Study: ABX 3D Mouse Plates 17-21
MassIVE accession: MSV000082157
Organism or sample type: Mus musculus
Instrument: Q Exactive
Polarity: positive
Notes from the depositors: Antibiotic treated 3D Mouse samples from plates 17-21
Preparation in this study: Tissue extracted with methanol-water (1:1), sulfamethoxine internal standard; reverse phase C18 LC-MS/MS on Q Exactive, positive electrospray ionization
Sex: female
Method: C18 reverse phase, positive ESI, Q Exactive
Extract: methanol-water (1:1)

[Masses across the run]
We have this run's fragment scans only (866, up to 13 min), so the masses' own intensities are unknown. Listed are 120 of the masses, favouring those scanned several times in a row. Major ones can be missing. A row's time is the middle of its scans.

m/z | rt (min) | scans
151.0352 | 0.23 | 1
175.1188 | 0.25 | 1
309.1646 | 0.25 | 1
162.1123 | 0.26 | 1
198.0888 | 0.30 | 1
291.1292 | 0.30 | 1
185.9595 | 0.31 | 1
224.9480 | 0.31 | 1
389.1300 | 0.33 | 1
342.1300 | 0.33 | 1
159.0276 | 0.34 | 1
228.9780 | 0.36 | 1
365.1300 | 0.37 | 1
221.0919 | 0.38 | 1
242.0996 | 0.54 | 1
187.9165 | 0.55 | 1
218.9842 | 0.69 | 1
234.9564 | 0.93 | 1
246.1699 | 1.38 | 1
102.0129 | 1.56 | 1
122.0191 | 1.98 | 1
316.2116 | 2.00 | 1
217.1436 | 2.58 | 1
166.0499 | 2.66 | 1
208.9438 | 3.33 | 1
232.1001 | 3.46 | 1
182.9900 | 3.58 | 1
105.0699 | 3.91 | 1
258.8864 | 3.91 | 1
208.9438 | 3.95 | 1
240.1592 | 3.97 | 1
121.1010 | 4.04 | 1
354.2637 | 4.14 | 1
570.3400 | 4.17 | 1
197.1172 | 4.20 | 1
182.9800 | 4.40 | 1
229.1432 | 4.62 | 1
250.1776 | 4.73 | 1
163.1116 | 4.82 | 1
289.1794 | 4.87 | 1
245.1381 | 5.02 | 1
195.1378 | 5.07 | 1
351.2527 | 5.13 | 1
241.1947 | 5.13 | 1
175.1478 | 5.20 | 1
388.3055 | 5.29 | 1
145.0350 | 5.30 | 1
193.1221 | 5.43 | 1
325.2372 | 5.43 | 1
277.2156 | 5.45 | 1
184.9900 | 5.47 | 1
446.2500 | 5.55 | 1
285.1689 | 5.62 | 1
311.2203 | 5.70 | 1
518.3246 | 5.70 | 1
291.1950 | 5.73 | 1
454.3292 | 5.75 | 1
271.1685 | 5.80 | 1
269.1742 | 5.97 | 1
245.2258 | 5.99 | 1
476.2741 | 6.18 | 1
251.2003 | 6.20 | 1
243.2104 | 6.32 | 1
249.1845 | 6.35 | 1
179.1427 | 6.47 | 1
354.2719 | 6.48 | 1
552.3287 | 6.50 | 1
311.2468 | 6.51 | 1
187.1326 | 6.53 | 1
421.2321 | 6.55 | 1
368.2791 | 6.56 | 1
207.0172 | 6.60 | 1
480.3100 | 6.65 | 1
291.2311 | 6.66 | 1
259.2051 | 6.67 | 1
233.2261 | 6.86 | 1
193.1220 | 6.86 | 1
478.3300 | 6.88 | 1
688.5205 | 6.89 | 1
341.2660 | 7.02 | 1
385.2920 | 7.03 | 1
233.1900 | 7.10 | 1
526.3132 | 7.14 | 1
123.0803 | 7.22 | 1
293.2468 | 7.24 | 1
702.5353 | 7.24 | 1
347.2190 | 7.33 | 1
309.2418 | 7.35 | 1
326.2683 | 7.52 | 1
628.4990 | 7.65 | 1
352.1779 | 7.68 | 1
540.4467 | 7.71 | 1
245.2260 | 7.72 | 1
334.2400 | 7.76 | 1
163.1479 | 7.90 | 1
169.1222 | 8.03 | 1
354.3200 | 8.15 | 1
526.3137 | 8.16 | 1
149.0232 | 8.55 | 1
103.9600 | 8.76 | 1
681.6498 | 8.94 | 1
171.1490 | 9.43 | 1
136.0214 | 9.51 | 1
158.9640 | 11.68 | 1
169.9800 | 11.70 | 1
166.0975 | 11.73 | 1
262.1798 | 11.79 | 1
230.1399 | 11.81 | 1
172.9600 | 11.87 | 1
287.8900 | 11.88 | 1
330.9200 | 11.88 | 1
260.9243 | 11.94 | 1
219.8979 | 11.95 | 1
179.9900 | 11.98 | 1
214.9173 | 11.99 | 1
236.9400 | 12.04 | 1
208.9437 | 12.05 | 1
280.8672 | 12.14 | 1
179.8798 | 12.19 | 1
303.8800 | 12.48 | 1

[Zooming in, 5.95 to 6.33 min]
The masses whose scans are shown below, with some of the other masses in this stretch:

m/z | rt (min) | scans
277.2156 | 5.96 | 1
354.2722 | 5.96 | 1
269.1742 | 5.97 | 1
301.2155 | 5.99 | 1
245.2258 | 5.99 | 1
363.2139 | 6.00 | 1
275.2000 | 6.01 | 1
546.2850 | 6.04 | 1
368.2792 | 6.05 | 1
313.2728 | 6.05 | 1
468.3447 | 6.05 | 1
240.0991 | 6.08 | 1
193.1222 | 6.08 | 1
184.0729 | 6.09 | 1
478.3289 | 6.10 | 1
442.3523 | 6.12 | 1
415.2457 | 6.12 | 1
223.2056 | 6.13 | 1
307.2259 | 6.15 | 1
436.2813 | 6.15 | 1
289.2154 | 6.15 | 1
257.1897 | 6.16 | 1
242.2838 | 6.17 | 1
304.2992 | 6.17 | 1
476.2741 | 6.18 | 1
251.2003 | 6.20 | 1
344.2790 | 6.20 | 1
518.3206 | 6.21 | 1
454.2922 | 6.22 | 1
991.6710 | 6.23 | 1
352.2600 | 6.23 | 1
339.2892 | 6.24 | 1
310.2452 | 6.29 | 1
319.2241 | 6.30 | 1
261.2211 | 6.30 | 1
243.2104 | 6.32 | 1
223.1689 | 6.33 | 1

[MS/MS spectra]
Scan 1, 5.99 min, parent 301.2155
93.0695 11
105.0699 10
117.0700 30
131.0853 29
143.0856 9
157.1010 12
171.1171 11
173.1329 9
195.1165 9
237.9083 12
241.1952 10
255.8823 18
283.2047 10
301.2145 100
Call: Ion formula C20H29O2+; adduct and structure open.
Chance of each structure for C20H30O3 [M+H-H2O]+: CCCCCC=CC=C1C=CC(O)C1CC=CCCCC(=O)O: 6%; CCCCCC(O)C=CC=CCC=CC=CC1CCCC(=O)O1: 4%; not listed: 90%

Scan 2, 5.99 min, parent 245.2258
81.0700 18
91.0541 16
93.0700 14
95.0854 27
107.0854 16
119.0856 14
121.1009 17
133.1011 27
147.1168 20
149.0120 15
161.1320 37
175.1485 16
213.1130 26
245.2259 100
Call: Ion formula C18H29+; adduct and structure open.

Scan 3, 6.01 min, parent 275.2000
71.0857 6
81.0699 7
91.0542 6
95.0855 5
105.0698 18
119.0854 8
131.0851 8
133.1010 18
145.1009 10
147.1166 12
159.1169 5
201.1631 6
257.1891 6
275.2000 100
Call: Ion formula C18H27O2+; adduct and structure open. Class: Fatty Acyls.

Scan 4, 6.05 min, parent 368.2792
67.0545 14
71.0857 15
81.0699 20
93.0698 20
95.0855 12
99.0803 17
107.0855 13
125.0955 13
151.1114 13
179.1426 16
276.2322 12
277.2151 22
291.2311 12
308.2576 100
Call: Ion formula C21H38NO4+; adduct and structure open.

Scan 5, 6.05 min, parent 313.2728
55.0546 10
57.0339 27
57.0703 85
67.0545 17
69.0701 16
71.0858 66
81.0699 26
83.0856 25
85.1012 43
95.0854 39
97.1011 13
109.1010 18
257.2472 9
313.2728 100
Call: Ion formula C19H37O3+; adduct and structure open. Class: Glycerolipids.

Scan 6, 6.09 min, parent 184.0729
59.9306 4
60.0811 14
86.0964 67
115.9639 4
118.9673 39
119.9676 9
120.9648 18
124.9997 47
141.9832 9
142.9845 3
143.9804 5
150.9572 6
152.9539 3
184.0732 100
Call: Best structure, with high confidence: Phosphocholine, C[N+](C)(C)CCOP(=O)([O-])O (C5H15NO4P, [M]+). Class: Organonitrogen compounds.
Chance of each structure for C5H14NO4P [M]+: Phosphocholine, C[N+](C)(C)CCOP(=O)([O-])O: 94%; not listed: 6%

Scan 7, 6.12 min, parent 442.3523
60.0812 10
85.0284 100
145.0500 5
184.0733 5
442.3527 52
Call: Lipid: CAR 18:1;O (C25H47NO5, [M+H]+).

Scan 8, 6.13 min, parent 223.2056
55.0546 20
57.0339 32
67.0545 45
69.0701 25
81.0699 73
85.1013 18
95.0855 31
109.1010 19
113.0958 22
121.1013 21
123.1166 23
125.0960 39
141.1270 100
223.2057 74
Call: Ion formula C15H27O+; adduct and structure open.

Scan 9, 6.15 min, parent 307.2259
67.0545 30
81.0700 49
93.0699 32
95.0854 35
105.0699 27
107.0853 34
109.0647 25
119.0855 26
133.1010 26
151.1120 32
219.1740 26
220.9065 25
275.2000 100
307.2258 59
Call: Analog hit: FA 18:3;O2 | [M+H-H2O]+ | delta +14.0157 | +CH2. That gives C19H31O3+. Most simply one more CH2 (methylated form or homolog), position undetermined. The scaffold is a hypothesis.

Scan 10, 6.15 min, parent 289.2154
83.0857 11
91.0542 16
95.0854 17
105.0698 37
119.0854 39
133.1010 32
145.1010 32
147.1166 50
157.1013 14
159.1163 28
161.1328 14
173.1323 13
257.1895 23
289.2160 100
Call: Ion formula C19H29O2+; adduct and structure open.

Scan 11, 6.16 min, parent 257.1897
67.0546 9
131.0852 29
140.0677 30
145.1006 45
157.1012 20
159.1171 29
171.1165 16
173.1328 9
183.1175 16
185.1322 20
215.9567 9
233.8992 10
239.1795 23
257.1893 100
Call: Ion formula C18H25O+; adduct and structure open.

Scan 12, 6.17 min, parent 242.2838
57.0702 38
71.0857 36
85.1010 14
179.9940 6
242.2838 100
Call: Ion formula C16H36N+; adduct and structure open. Class: Organonitrogen compounds.

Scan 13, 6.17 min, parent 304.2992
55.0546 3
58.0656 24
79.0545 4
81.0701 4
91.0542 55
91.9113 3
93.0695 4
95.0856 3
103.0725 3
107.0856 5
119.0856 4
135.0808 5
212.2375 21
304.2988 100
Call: Ion formula C21H38N+; adduct and structure open. Class: Benzene and substituted derivatives.

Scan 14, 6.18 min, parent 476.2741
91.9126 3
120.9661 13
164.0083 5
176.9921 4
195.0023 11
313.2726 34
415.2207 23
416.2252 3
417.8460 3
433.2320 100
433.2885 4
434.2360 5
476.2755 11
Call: LPE 16:0, C21H44NO7P, [M+Na]+ (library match). Belongs to lysophosphatidylethanolamine.

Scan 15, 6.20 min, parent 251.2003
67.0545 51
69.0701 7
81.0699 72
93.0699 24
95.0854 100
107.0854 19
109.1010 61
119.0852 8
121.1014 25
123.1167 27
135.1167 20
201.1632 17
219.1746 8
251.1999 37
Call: Ion formula C16H27O2+; adduct and structure open. Class: Fatty Acyls.

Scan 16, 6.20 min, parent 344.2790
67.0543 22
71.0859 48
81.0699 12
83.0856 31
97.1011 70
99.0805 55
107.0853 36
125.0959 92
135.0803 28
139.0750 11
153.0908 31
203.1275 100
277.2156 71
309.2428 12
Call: Ion formula C19H38NO4+; adduct and structure open. Class: Fatty Acyls.

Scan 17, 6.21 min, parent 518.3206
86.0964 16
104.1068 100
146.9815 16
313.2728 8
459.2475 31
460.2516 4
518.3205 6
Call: [M+Na]+ of LPC 16:0, C24H50NO7P; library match, given at the level the spectrum supports. Belongs to lysophosphatidylcholine.

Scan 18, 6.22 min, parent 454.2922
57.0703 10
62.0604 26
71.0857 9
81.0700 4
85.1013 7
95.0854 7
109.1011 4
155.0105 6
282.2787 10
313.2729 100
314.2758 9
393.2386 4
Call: Comes out with scan 14, and together they fit one molecule, C21H44NO7P, as [M+Na]+ there and [M+H]+ here. LPE 16:0, C21H44NO7P, [M+H]+; lysophosphatidylethanolamine by its class-specific fragments.

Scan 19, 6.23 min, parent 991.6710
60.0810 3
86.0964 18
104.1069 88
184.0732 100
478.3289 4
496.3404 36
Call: Comes out with scan 17, and together they fit one molecule, C24H50NO7P, as [M+Na]+ there and [2M+H]+ here. The ion is then C48H101N2O14P2+.

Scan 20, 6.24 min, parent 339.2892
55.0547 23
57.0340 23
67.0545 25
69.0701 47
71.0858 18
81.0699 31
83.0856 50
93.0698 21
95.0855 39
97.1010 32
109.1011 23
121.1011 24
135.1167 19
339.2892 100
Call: C21H39O3+; most likely C21H40O4 as [M+H-H2O]+. No structure assigned. Class: Glycerolipids.

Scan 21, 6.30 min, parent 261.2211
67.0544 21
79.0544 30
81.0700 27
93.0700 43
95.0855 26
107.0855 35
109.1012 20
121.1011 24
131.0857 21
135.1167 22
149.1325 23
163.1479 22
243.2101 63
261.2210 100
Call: Ion formula C18H29O+; adduct and structure open.

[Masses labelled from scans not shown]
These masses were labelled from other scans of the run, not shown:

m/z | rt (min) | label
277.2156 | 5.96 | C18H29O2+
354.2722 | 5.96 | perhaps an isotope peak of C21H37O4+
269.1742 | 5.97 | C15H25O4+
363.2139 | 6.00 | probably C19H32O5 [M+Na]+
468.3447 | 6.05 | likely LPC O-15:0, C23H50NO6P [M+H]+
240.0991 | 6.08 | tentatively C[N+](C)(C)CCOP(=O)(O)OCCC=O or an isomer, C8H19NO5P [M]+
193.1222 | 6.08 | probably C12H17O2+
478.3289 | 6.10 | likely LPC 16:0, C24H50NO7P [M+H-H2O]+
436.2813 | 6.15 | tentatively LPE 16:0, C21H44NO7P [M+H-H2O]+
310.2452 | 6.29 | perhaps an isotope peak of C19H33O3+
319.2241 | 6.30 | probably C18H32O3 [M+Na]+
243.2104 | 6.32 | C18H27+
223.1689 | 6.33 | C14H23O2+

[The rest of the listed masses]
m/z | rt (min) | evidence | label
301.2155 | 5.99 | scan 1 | C20H29O2+
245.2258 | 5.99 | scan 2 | C18H29+
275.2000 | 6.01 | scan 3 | C18H27O2+
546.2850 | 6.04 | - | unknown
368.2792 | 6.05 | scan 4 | C21H38NO4+
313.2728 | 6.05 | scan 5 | C19H37O3+
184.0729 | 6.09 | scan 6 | Phosphocholine, C5H15NO4P [M]+
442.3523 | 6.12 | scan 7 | CAR 18:1;O, C25H47NO5 [M+H]+
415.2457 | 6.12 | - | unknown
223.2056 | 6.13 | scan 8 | C15H27O+
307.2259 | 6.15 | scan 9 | C19H31O3+
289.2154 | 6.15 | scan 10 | C19H29O2+
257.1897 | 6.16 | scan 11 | C18H25O+
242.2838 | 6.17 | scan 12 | C16H36N+
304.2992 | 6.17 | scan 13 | C21H38N+
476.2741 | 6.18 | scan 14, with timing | probably [M+Na]+ of the molecule that gives 454.2922 (LPE 16:0)
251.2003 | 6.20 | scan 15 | C16H27O2+
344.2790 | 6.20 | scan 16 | C19H38NO4+
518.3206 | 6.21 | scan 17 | putatively LPC 16:0, C24H50NO7P [M+Na]+
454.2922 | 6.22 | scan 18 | LPE 16:0, C21H44NO7P [M+H]+
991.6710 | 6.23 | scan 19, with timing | probably [2M+H]+ of the molecule that gives 518.3206 (putatively LPC 16:0)
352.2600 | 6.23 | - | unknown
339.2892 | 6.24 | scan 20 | probably C21H40O4 [M+H-H2O]+
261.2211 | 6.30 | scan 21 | C18H29O+

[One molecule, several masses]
- At 6.21 min, 2 masses probably come from one molecule, putatively LPC 16:0 (C24H50NO7P): 518.3206 [M+Na]+ and 991.6710 [2M+H]+.
- At 6.22 min, 2 masses probably come from one molecule, LPE 16:0 (C21H44NO7P): 454.2922 [M+H]+ and 476.2741 [M+Na]+.